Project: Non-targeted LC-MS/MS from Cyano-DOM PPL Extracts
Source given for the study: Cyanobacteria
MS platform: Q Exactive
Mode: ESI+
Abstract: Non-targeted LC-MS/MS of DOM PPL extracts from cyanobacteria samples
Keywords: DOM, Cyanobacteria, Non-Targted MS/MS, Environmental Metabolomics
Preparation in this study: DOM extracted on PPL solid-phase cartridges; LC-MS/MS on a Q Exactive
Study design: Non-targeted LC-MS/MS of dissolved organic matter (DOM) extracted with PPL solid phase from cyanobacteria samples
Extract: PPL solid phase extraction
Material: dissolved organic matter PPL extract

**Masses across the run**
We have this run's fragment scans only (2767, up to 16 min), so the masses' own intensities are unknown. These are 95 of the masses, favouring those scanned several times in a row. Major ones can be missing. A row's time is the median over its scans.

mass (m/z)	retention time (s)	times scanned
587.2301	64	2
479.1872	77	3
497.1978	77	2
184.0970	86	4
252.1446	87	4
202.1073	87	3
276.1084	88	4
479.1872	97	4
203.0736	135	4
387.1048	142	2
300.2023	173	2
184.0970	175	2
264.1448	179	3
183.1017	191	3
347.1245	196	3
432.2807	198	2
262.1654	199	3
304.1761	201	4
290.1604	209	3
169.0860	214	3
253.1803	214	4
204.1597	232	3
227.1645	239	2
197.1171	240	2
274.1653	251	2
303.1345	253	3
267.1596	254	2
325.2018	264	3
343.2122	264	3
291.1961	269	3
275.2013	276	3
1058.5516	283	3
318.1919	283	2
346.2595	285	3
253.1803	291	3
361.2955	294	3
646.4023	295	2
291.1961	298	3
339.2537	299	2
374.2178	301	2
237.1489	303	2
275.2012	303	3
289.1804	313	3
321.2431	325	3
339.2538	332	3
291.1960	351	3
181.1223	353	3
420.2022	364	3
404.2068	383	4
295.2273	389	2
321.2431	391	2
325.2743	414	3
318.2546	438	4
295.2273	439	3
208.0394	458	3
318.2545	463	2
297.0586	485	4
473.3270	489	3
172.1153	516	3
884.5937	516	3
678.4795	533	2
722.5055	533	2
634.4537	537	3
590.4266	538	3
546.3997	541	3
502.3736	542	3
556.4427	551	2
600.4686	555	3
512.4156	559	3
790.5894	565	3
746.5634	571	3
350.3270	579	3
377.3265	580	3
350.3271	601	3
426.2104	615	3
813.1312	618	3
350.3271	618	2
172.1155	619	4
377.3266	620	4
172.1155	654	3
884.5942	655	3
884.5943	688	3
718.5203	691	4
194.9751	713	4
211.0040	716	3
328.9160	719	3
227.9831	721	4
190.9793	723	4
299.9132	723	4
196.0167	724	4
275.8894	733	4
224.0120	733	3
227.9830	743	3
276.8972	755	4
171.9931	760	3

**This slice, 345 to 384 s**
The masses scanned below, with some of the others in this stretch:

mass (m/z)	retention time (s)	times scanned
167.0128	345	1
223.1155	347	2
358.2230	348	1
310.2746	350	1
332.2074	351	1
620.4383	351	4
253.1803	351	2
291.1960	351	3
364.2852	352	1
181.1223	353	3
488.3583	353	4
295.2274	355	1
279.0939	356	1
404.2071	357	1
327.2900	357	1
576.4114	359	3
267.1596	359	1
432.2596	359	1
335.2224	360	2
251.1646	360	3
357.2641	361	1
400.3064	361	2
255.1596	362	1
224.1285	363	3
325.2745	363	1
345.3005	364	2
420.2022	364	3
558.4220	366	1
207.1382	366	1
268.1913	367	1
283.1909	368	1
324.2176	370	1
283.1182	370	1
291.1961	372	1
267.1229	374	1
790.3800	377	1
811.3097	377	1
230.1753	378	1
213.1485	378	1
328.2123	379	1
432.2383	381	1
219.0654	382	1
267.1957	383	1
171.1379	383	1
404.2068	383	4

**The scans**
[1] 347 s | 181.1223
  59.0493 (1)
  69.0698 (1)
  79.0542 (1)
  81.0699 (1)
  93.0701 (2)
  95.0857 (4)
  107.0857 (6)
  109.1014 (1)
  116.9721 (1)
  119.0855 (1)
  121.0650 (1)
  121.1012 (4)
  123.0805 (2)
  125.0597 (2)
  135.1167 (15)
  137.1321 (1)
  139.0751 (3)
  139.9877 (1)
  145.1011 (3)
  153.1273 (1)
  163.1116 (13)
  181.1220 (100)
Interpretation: Putatively Dihydroactinidiolide (C11H16O2, [M+H]+): CC1(C)CCCC2(C)OC(=O)C=C12.
Peak formulas, by exact mass: 59.0493 = C3H7O+; 69.0698 = C5H9+; 81.0699 = C6H9+; 93.0701 = C7H9+ (loss of C4H8O2); 95.0857 = C7H11+ (loss of C4H6O2); 107.0857 = C8H11+ (loss of C3H6O2); 109.1014 = C8H13+ (loss of C3H4O2); 119.0855 = C9H11+ (loss of C2H6O2); 121.1012 = C9H13+ (loss of C2H4O2); 123.0805 = C8H11O+ (loss of C3H6O); 125.0597 = C7H9O2+ (loss of C4H8); 135.1167 = C10H15+ (loss of CH2O2); 137.1321 = C10H17+ (loss of CO2); 139.0751 = C8H11O2+ (loss of C3H6); 145.1011 = C11H13+ (loss of 2 H2O); 153.1273 = C10H17O+ (loss of CO); 163.1116 = C11H15O+ (loss of H2O); 181.1220 = precursor

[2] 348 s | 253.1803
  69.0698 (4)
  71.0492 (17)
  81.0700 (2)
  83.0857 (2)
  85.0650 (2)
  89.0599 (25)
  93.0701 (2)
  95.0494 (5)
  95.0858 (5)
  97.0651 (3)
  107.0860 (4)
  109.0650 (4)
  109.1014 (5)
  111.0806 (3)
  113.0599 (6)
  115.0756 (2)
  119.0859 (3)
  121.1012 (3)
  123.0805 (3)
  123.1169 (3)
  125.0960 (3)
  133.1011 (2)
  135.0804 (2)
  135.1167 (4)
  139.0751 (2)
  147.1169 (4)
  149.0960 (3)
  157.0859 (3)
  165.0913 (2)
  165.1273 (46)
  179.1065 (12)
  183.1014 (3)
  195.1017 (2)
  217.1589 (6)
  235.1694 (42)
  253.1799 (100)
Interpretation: C15H25O3+; most likely C15H24O3 as [M+H]+. No structure assigned. (p = 0.90).
Peak formulas, by exact mass: 69.0698 = C5H9+; 71.0492 = C4H7O+; 81.0700 = C6H9+; 83.0857 = C6H11+; 85.0650 = C5H9O+; 93.0701 = C7H9+; 95.0494 = C6H7O+; 95.0858 = C7H11+; 97.0651 = C6H9O+; 107.0860 = C8H11+; 109.0650 = C7H9O+; 109.1014 = C8H13+; 111.0806 = C7H11O+; 113.0599 = C6H9O2+; 115.0756 = C6H11O2+; 119.0859 = C9H11+; 121.1012 = C9H13+; 123.0805 = C8H11O+; 123.1169 = C9H15+; 125.0960 = C8H13O+; 133.1011 = C10H13+; 135.0804 = C9H11O+; 135.1167 = C10H15+; 139.0751 = C8H11O2+; 147.1169 = C11H15+; 149.0960 = C10H13O+; 157.0859 = C8H13O3+ (loss of C7H12); 165.0913 = C10H13O2+ (loss of C5H12O); 165.1273 = C11H17O+ (loss of C4H8O2); 179.1065 = C11H15O2+ (loss of C4H10O); 183.1014 = C10H15O3+ (loss of C5H10); 195.1017 = C11H15O3+ (loss of C4H10); 217.1589 = C15H21O+ (loss of 2 H2O); 235.1694 = C15H23O2+ (loss of H2O); 253.1799 = precursor

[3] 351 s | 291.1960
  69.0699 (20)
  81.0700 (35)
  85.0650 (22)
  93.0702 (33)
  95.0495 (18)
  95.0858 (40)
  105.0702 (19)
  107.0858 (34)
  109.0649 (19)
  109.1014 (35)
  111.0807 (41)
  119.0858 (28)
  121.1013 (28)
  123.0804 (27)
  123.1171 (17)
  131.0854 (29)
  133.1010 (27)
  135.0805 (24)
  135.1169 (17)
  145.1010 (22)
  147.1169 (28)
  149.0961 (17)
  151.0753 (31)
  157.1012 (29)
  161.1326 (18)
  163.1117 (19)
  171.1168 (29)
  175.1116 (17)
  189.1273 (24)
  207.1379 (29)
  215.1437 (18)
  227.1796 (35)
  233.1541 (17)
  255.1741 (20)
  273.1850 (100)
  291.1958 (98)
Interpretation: The ion is C18H27O3+. (p = 1.00).
Peak formulas, by exact mass: 69.0699 = C5H9+; 81.0700 = C6H9+; 85.0650 = C5H9O+; 93.0702 = C7H9+; 95.0495 = C6H7O+; 95.0858 = C7H11+; 105.0702 = C8H9+; 107.0858 = C8H11+; 109.0649 = C7H9O+; 109.1014 = C8H13+; 111.0807 = C7H11O+; 119.0858 = C9H11+; 121.1013 = C9H13+; 123.0804 = C8H11O+; 123.1171 = C9H15+; 131.0854 = C10H11+; 133.1010 = C10H13+; 135.0805 = C9H11O+; 135.1169 = C10H15+; 145.1010 = C11H13+; 147.1169 = C11H15+; 149.0961 = C10H13O+; 151.0753 = C9H11O2+; 157.1012 = C12H13+; 161.1326 = C12H17+; 163.1117 = C11H15O+; 171.1168 = C13H15+; 175.1116 = C12H15O+; 189.1273 = C13H17O+; 207.1379 = C13H19O2+ (loss of C5H8O); 215.1437 = C15H19O+ (loss of C3H8O2); 227.1796 = C17H23+ (loss of CH2O2 + H2O); 233.1541 = C15H21O2+ (loss of C3H6O); 255.1741 = C18H23O+ (loss of 2 H2O); 273.1850 = C18H25O2+ (loss of H2O); 291.1958 = precursor

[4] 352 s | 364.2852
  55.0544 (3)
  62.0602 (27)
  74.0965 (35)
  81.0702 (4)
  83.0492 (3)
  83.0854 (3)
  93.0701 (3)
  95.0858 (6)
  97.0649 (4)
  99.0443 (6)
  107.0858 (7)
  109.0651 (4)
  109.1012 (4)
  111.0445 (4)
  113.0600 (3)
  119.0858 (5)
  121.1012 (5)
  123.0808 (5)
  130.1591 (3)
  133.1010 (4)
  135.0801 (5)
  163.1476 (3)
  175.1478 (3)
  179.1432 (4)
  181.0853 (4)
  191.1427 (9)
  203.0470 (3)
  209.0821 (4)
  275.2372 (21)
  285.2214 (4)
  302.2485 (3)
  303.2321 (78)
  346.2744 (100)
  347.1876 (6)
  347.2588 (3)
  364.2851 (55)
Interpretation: C22H38NO3+; most likely C22H37NO3 as [M+H]+. No structure assigned. (p = 0.94).
Peak formulas, by exact mass: 62.0602 = C2H8NO+; 74.0965 = C4H12N+; 81.0702 = C6H9+; 95.0858 = C7H11+; 99.0443 = C5H7O2+; 107.0858 = C8H11+; 119.0858 = C9H11+; 121.1012 = C9H13+; 123.0808 = C8H11O+; 135.0801 = C9H11O+; 181.0853 = C10H13O3+; 191.1427 = C13H19O+; 275.2372 = C19H31O+ (loss of C3H7NO2); 285.2214 = C20H29O+; 303.2321 = C20H31O2+ (loss of C2H7NO); 346.2744 = C22H36NO2+ (loss of H2O); 364.2851 = precursor

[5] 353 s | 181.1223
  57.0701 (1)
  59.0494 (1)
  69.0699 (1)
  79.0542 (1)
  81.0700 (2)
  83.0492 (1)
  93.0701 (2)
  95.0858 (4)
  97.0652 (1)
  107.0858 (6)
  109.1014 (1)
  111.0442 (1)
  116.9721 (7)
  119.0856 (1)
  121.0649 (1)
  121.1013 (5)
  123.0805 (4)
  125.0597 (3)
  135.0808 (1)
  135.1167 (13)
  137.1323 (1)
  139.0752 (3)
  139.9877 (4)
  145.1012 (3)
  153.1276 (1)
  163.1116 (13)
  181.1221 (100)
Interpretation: [M+H]+, C11H16O2, CC1(C)CCCC2(C)OC(=O)C=C12, Dihydroactinidiolide [level 2].
Peak formulas, by exact mass: 57.0701 = C4H9+; 59.0494 = C3H7O+; 69.0699 = C5H9+; 79.0542 = C6H7+; 81.0700 = C6H9+; 93.0701 = C7H9+ (loss of C4H8O2); 95.0858 = C7H11+ (loss of C4H6O2); 97.0652 = C6H9O+ (loss of C5H8O); 107.0858 = C8H11+ (loss of C3H6O2); 109.1014 = C8H13+ (loss of C3H4O2); 111.0442 = C6H7O2+ (loss of C5H10); 119.0856 = C9H11+ (loss of C2H6O2); 121.0649 = C8H9O+ (loss of C3H8O); 121.1013 = C9H13+ (loss of C2H4O2); 123.0805 = C8H11O+ (loss of C3H6O); 125.0597 = C7H9O2+ (loss of C4H8); 135.1167 = C10H15+ (loss of CH2O2); 137.1323 = C10H17+ (loss of CO2); 139.0752 = C8H11O2+ (loss of C3H6); 145.1012 = C11H13+ (loss of 2 H2O); 153.1276 = C10H17O+ (loss of CO); 163.1116 = C11H15O+ (loss of H2O); 181.1221 = precursor

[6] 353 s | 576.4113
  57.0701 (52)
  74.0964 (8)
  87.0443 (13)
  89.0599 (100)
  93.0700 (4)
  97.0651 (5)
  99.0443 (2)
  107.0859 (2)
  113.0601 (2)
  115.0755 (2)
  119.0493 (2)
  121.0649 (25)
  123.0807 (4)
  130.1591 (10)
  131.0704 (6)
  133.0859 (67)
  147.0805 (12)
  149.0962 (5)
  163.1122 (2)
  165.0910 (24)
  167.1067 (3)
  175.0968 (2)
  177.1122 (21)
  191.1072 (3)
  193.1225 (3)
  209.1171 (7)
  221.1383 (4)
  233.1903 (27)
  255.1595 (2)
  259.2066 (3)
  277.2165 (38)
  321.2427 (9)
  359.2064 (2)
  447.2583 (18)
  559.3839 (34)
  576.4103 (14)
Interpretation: The ion is C30H58NO9+. (p = 1.00).
Peak formulas, by exact mass: 57.0701 = C4H9+; 87.0443 = C4H7O2+; 89.0599 = C4H9O2+; 97.0651 = C6H9O+; 121.0649 = C8H9O+; 123.0807 = C8H11O+; 131.0704 = C6H11O3+; 133.0859 = C6H13O3+; 147.0805 = C10H11O+; 149.0962 = C10H13O+; 165.0910 = C10H13O2+; 177.1122 = C8H17O4+; 209.1171 = C12H17O3+; 221.1383 = C10H21O5+; 233.1903 = C16H25O+; 277.2165 = C18H29O2+; 447.2583 = C22H39O9+; 559.3839 = C30H55O9+ (loss of NH3); 576.4103 = precursor

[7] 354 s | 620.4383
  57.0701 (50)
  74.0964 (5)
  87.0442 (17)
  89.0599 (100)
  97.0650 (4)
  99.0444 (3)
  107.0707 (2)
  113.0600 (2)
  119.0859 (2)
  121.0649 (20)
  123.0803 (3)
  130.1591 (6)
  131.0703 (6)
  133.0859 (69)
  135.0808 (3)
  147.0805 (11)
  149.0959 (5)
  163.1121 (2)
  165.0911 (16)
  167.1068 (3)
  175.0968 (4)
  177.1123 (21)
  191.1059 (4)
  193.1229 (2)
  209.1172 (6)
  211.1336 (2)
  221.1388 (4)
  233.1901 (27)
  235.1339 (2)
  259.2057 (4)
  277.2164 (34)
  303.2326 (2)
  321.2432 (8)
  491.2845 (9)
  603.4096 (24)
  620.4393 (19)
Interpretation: The ion is C32H62NO10+. (p = 1.00).
Peak formulas, by exact mass: 57.0701 = C4H9+; 87.0442 = C4H7O2+; 89.0599 = C4H9O2+; 121.0649 = C8H9O+; 131.0703 = C6H11O3+; 133.0859 = C6H13O3+; 147.0805 = C10H11O+; 149.0959 = C10H13O+; 165.0911 = C10H13O2+; 177.1123 = C8H17O4+; 209.1172 = C12H17O3+; 221.1388 = C10H21O5+; 233.1901 = C16H25O+; 277.2164 = C18H29O2+; 321.2432 = C20H33O3+; 491.2845 = C24H43O10+; 603.4096 = C32H59O10+ (loss of NH3); 620.4393 = precursor

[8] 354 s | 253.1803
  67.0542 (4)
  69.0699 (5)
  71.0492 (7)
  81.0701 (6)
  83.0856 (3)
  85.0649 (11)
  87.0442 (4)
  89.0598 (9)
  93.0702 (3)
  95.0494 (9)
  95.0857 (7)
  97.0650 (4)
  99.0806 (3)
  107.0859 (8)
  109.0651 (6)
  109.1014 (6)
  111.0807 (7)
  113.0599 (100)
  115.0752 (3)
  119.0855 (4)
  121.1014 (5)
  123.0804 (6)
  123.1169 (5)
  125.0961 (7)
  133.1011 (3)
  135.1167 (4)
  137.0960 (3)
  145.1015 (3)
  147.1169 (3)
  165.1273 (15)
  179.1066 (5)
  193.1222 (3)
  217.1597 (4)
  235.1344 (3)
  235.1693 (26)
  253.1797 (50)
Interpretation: C15H25O3+; most likely C15H24O3 as [M+H]+. No structure assigned. (p = 0.85).
Peak formulas, by exact mass: 67.0542 = C5H7+; 69.0699 = C5H9+; 71.0492 = C4H7O+; 81.0701 = C6H9+; 85.0649 = C5H9O+; 87.0442 = C4H7O2+; 95.0494 = C6H7O+; 95.0857 = C7H11+; 107.0859 = C8H11+; 109.0651 = C7H9O+; 109.1014 = C8H13+; 111.0807 = C7H11O+; 113.0599 = C6H9O2+; 119.0855 = C9H11+; 121.1014 = C9H13+; 123.0804 = C8H11O+; 123.1169 = C9H15+; 125.0961 = C8H13O+; 165.1273 = C11H17O+ (loss of C4H8O2); 179.1066 = C11H15O2+ (loss of C4H10O); 235.1693 = C15H23O2+ (loss of H2O); 253.1797 = precursor

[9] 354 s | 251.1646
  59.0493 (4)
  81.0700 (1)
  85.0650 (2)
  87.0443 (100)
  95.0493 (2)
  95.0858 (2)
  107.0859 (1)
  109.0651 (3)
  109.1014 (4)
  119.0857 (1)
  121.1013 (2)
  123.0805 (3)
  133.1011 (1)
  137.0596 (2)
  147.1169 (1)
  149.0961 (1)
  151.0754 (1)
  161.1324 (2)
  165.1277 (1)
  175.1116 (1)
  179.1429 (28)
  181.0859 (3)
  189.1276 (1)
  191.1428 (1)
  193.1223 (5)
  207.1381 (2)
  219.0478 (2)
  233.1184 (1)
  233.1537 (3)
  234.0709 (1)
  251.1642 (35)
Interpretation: The ion is C15H23O3+. (p = 1.00).
Peak formulas, by exact mass: 59.0493 = C3H7O+; 87.0443 = C4H7O2+; 109.1014 = C8H13+; 179.1429 = C12H19O+ (loss of C3H4O2); 193.1223 = C12H17O2+ (loss of C3H6O); 251.1642 = precursor

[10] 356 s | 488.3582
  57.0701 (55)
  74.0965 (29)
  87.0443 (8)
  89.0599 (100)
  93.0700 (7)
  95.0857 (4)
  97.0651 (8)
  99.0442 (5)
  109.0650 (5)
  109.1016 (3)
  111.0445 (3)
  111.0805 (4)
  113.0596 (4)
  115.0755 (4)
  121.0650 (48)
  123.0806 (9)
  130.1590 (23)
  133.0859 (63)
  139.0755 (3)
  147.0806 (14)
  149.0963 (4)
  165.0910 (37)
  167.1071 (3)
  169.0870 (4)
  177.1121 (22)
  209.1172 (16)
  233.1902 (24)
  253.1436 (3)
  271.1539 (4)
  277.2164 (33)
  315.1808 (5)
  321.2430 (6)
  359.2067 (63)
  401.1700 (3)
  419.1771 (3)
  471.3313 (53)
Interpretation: The ion is C26H50NO7+. (p = 1.00).
Peak formulas, by exact mass: 57.0701 = C4H9+; 87.0443 = C4H7O2+; 93.0700 = C7H9+; 97.0651 = C6H9O+; 99.0442 = C5H7O2+; 109.0650 = C7H9O+; 111.0805 = C7H11O+; 121.0650 = C8H9O+; 123.0806 = C8H11O+; 147.0806 = C10H11O+; 149.0963 = C10H13O+; 165.0910 = C10H13O2+; 209.1172 = C12H17O3+; 233.1902 = C16H25O+; 315.1808 = C16H27O6+; 359.2067 = C18H31O7+; 471.3313 = C26H47O7+ (loss of NH3)

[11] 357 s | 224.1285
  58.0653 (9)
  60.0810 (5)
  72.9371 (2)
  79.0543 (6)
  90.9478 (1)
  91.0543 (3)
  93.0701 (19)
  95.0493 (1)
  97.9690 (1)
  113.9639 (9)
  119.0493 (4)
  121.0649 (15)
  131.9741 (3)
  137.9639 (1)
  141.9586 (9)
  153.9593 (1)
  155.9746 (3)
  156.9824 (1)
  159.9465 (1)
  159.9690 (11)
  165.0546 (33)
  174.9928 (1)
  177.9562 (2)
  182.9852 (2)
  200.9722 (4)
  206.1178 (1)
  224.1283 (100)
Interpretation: The ion is C12H18NO3+. (p = 1.00).
Peak formulas, by exact mass: 58.0653 = C3H8N+; 60.0810 = C3H10N+; 79.0543 = C6H7+; 91.0543 = C7H7+; 93.0701 = C7H9+; 119.0493 = C8H7O+; 121.0649 = C8H9O+; 165.0546 = C9H9O3+ (loss of C3H9N); 224.1283 = precursor

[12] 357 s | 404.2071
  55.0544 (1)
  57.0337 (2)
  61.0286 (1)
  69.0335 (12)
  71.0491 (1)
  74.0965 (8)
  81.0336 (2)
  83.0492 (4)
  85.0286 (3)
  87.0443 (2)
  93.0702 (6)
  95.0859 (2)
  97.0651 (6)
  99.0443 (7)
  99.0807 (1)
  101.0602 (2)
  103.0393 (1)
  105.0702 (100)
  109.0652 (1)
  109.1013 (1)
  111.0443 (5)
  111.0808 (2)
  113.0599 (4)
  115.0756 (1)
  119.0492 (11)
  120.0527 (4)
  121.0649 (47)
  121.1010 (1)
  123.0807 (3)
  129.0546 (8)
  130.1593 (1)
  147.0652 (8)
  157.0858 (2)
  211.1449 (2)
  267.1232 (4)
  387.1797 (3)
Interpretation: C22H30NO6+; most likely C22H26O6 as [M+NH4]+. No structure assigned. (p = 0.96).
Peak formulas, by exact mass: 69.0335 = C4H5O+; 93.0702 = C7H9+; 97.0651 = C6H9O+; 99.0443 = C5H7O2+; 105.0702 = C8H9+; 111.0443 = C6H7O2+; 119.0492 = C8H7O+; 121.0649 = C8H9O+; 129.0546 = C6H9O3+; 147.0652 = C6H11O4+
Structure candidates for C22H26O6 [M+NH4]+, most likely first: Cc1ccc(C2OC3COC(c4ccc(C)cc4)OC3C(C(O)CO)O2)cc1 (0.47); Cc1ccc(C2OCC(C(O)C(O)C3COC(c4ccc(C)cc4)O3)O2)cc1 (0.09); Cc1ccccc1C1OC2COC(c3ccccc3C)OC2C(C(O)CO)O1 (0.04); Cc1ccc(C2OCC(C3OC(c4ccc(C)cc4)OC3C(O)CO)O2)cc1 (0.03); other (0.37)

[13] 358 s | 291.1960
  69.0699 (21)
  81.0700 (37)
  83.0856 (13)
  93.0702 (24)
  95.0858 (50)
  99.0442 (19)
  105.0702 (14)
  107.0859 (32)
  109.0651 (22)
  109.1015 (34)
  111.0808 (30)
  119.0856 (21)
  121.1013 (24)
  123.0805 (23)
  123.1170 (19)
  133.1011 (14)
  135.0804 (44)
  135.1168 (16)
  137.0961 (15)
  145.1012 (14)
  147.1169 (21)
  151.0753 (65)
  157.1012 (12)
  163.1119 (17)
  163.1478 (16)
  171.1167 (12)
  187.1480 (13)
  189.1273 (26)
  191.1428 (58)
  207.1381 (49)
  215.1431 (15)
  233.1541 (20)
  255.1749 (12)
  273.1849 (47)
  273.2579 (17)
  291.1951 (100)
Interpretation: The ion is C18H27O3+. (p = 0.99).
Peak formulas, by exact mass: 69.0699 = C5H9+; 81.0700 = C6H9+; 83.0856 = C6H11+; 93.0702 = C7H9+; 95.0858 = C7H11+; 99.0442 = C5H7O2+; 105.0702 = C8H9+; 107.0859 = C8H11+; 109.0651 = C7H9O+; 109.1015 = C8H13+; 111.0808 = C7H11O+; 119.0856 = C9H11+; 121.1013 = C9H13+; 123.0805 = C8H11O+; 123.1170 = C9H15+; 133.1011 = C10H13+; 135.0804 = C9H11O+; 135.1168 = C10H15+; 137.0961 = C9H13O+; 145.1012 = C11H13+; 147.1169 = C11H15+; 151.0753 = C9H11O2+; 157.1012 = C12H13+; 163.1119 = C11H15O+; 163.1478 = C12H19+; 171.1167 = C13H15+; 187.1480 = C14H19+; 189.1273 = C13H17O+; 191.1428 = C13H19O+; 207.1381 = C13H19O2+ (loss of C5H8O); 215.1431 = C15H19O+ (loss of C3H8O2); 233.1541 = C15H21O2+ (loss of C3H6O); 255.1749 = C18H23O+ (loss of 2 H2O); 273.1849 = C18H25O2+ (loss of H2O); 291.1951 = precursor

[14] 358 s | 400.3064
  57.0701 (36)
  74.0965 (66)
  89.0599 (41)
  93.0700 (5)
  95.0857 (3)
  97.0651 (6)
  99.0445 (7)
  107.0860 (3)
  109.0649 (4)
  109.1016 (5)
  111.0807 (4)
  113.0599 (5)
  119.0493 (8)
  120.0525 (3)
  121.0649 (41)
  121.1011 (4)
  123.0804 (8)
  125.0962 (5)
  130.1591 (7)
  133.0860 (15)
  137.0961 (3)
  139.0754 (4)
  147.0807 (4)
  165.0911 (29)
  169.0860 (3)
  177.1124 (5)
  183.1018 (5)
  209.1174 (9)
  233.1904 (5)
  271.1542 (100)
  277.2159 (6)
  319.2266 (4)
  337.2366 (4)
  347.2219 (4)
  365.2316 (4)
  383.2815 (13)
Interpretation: The ion is C22H42NO5+. (p = 1.00).
Peak formulas, by exact mass: 57.0701 = C4H9+; 93.0700 = C7H9+; 97.0651 = C6H9O+; 99.0445 = C5H7O2+; 109.0649 = C7H9O+; 109.1016 = C8H13+; 111.0807 = C7H11O+; 113.0599 = C6H9O2+; 119.0493 = C8H7O+; 121.0649 = C8H9O+; 121.1011 = C9H13+; 123.0804 = C8H11O+; 125.0962 = C8H13O+; 139.0754 = C8H11O2+; 147.0807 = C10H11O+; 165.0911 = C10H13O2+; 183.1018 = C10H15O3+; 209.1174 = C12H17O3+; 271.1542 = C14H23O5+; 319.2266 = C20H31O3+; 337.2366 = C20H33O4+; 383.2815 = C22H39O5+ (loss of NH3)

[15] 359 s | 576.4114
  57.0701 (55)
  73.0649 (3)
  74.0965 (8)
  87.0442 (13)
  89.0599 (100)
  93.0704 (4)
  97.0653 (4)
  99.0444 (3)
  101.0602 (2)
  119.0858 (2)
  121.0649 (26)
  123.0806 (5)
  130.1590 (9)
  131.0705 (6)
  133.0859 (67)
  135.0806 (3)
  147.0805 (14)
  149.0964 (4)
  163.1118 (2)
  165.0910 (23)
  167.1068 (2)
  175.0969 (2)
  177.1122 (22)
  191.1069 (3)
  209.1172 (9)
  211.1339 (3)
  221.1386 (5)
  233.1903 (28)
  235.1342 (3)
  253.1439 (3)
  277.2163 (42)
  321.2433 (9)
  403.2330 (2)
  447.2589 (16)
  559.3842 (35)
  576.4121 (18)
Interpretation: The ion is C30H58NO9+. (p = 1.00).
Peak formulas, by exact mass: 57.0701 = C4H9+; 87.0442 = C4H7O2+; 89.0599 = C4H9O2+; 97.0653 = C6H9O+; 121.0649 = C8H9O+; 123.0806 = C8H11O+; 131.0705 = C6H11O3+; 133.0859 = C6H13O3+; 147.0805 = C10H11O+; 149.0964 = C10H13O+; 165.0910 = C10H13O2+; 177.1122 = C8H17O4+; 209.1172 = C12H17O3+; 221.1386 = C10H21O5+; 233.1903 = C16H25O+; 277.2163 = C18H29O2+; 447.2589 = C22H39O9+; 559.3842 = C30H55O9+ (loss of NH3); 576.4121 = precursor

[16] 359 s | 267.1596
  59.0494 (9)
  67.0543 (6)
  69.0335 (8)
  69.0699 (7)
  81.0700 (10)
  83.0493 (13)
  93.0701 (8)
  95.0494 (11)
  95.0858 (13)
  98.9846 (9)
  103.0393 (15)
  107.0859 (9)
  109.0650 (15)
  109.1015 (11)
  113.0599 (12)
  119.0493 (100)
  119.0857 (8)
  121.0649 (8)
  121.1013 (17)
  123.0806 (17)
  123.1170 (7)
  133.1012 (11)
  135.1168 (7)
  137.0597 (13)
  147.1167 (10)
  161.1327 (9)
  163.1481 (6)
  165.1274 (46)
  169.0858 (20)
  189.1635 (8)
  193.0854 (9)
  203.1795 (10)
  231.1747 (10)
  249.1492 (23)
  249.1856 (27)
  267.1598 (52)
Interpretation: The ion is C15H23O4+. (p = 1.00).
Peak formulas, by exact mass: 59.0494 = C3H7O+; 67.0543 = C5H7+; 69.0335 = C4H5O+; 69.0699 = C5H9+; 81.0700 = C6H9+; 83.0493 = C5H7O+; 93.0701 = C7H9+; 95.0494 = C6H7O+; 95.0858 = C7H11+; 103.0393 = C4H7O3+; 107.0859 = C8H11+; 109.0650 = C7H9O+; 109.1015 = C8H13+; 113.0599 = C6H9O2+; 119.0493 = C8H7O+; 119.0857 = C9H11+; 121.0649 = C8H9O+; 121.1013 = C9H13+; 123.0806 = C8H11O+; 123.1170 = C9H15+; 133.1012 = C10H13+; 135.1168 = C10H15+; 137.0597 = C8H9O2+; 147.1167 = C11H15+; 161.1327 = C12H17+; 163.1481 = C12H19+; 165.1274 = C11H17O+; 169.0858 = C9H13O3+ (loss of C6H10O); 189.1635 = C14H21+ (loss of CH2O4); 193.0854 = C11H13O3+ (loss of C4H10O); 249.1492 = C15H21O3+ (loss of H2O); 267.1598 = precursor

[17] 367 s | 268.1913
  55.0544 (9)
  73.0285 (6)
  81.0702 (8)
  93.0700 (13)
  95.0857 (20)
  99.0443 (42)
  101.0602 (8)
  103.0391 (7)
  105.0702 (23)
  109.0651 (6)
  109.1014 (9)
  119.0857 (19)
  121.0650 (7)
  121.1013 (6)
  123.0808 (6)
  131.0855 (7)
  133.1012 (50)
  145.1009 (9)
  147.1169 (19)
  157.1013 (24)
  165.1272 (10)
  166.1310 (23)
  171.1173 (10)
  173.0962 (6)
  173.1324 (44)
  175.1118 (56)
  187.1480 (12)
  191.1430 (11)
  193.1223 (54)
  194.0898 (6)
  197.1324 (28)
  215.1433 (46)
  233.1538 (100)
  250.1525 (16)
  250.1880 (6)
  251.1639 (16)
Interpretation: C15H26NO3+; most likely C15H22O3 as [M+NH4]+. No structure assigned. (p = 0.97).
Peak formulas, by exact mass: 55.0544 = C4H7+; 73.0285 = C3H5O2+; 81.0702 = C6H9+; 93.0700 = C7H9+; 95.0857 = C7H11+; 99.0443 = C5H7O2+; 101.0602 = C5H9O2+; 103.0391 = C4H7O3+; 105.0702 = C8H9+; 109.0651 = C7H9O+; 109.1014 = C8H13+; 119.0857 = C9H11+; 121.0650 = C8H9O+; 121.1013 = C9H13+; 123.0808 = C8H11O+; 131.0855 = C10H11+; 133.1012 = C10H13+; 145.1009 = C11H13+; 147.1169 = C11H15+; 157.1013 = C12H13+; 165.1272 = C11H17O+; 171.1173 = C13H15+; 173.0962 = C12H13O+; 173.1324 = C13H17+; 175.1118 = C12H15O+; 187.1480 = C14H19+; 191.1430 = C13H19O+ (loss of C2H7NO2); 193.1223 = C12H17O2+ (loss of C3H9NO); 197.1324 = C15H17+; 215.1433 = C15H19O+ (loss of 2 H2O + NH3); 233.1538 = C15H21O2+ (loss of H2O + NH3); 251.1639 = C15H23O3+ (loss of NH3)

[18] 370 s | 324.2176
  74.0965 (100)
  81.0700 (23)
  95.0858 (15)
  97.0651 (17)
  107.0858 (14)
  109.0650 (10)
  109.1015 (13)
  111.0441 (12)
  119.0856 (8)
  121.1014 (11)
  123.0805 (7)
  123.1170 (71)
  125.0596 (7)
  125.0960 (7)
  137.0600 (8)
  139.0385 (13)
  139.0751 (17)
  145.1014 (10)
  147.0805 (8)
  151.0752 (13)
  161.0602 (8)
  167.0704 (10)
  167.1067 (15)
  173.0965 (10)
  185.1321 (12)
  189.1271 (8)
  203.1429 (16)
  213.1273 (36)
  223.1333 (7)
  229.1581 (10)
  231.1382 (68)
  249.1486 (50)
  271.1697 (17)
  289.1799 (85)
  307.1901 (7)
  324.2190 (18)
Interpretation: The ion is C18H30NO4+. (p = 0.99).
Peak formulas, by exact mass: 81.0700 = C6H9+; 95.0858 = C7H11+; 97.0651 = C6H9O+; 107.0858 = C8H11+; 109.0650 = C7H9O+; 109.1015 = C8H13+; 111.0441 = C6H7O2+; 119.0856 = C9H11+; 121.1014 = C9H13+; 123.0805 = C8H11O+; 123.1170 = C9H15+; 125.0596 = C7H9O2+; 125.0960 = C8H13O+; 137.0600 = C8H9O2+; 139.0385 = C7H7O3+; 139.0751 = C8H11O2+; 145.1014 = C11H13+; 147.0805 = C10H11O+; 151.0752 = C9H11O2+; 161.0602 = C10H9O2+; 167.0704 = C9H11O3+; 167.1067 = C10H15O2+; 173.0965 = C12H13O+; 189.1271 = C13H17O+; 203.1429 = C14H19O+; 213.1273 = C15H17O+; 223.1333 = C13H19O3+; 229.1581 = C16H21O+; 231.1382 = C15H19O2+; 249.1486 = C15H21O3+ (loss of C3H9NO); 271.1697 = C18H23O2+ (loss of 2 H2O + NH3); 289.1799 = C18H25O3+ (loss of H2O + NH3); 307.1901 = C18H27O4+ (loss of NH3); 324.2190 = precursor

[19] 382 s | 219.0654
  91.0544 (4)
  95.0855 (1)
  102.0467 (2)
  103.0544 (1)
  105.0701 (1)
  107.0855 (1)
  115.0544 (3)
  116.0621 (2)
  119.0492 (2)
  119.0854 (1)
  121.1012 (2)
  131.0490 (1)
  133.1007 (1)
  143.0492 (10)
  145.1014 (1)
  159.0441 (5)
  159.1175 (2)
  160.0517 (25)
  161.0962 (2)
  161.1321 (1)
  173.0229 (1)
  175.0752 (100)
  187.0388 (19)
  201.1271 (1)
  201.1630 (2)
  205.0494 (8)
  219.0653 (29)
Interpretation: The ion is C12H11O4+. (p = 1.00).
Peak formulas, by exact mass: 143.0492 = C10H7O+ (loss of C2H4O3); 159.0441 = C10H7O2+ (loss of C2H4O2); 160.0517 = C10H8O2+•; 175.0752 = C11H11O2+ (loss of CO2); 187.0388 = C11H7O3+ (loss of CH4O); 205.0494 = C11H9O4+ (loss of CH2); 219.0653 = precursor

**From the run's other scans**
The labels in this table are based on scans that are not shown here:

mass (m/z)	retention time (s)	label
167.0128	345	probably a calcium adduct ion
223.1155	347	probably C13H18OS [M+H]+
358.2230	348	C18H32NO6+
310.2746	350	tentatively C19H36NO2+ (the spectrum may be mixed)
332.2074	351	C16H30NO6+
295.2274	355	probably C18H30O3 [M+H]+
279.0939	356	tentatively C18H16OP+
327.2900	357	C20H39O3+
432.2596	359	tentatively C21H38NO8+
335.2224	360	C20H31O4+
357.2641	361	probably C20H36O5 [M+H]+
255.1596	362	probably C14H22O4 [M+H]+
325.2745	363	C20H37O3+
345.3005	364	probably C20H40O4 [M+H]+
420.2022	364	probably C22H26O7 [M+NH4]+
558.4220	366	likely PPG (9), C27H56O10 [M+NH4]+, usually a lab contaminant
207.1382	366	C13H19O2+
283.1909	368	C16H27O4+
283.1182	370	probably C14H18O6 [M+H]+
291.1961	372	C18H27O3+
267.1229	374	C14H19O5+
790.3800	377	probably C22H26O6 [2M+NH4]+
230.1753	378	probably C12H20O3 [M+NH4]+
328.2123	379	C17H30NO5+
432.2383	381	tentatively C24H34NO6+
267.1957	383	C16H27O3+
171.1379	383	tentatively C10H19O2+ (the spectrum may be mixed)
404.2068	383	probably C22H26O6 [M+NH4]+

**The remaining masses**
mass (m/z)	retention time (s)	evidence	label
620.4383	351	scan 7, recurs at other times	C32H62NO10+ (perhaps background, or a peak's tail)
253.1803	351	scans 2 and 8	probably C15H24O3 [M+H]+
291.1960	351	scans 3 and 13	C18H27O3+
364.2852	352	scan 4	probably C22H37NO3 [M+H]+
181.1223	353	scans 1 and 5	putatively Dihydroactinidiolide, C11H16O2 [M+H]+
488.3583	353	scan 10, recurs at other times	C26H50NO7+ (perhaps background, or a peak's tail)
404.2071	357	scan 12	probably C22H26O6 [M+NH4]+
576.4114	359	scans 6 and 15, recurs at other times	C30H58NO9+ (perhaps background, or a peak's tail)
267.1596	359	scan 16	C15H23O4+
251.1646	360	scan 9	C15H23O3+
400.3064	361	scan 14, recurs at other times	C22H42NO5+ (perhaps background, or a peak's tail)
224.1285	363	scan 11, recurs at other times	C12H18NO3+ (perhaps background, or a peak's tail)
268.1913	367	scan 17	probably C15H22O3 [M+NH4]+
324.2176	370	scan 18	C18H30NO4+
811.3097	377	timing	probably [2M+K]+ of the molecule that gives 790.3800 (C22H26O6)
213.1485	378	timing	probably [M+H]+ of the molecule that gives 230.1753 (C12H20O3)
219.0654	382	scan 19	C12H11O4+

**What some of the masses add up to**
- At 377 s, 2 masses probably come from one molecule, C22H26O6: 790.3800 [2M+NH4]+ and 811.3097 [2M+K]+.
- At 378 s, 2 masses probably come from one molecule, C12H20O3: 230.1753 [M+NH4]+ and 213.1485 [M+H]+.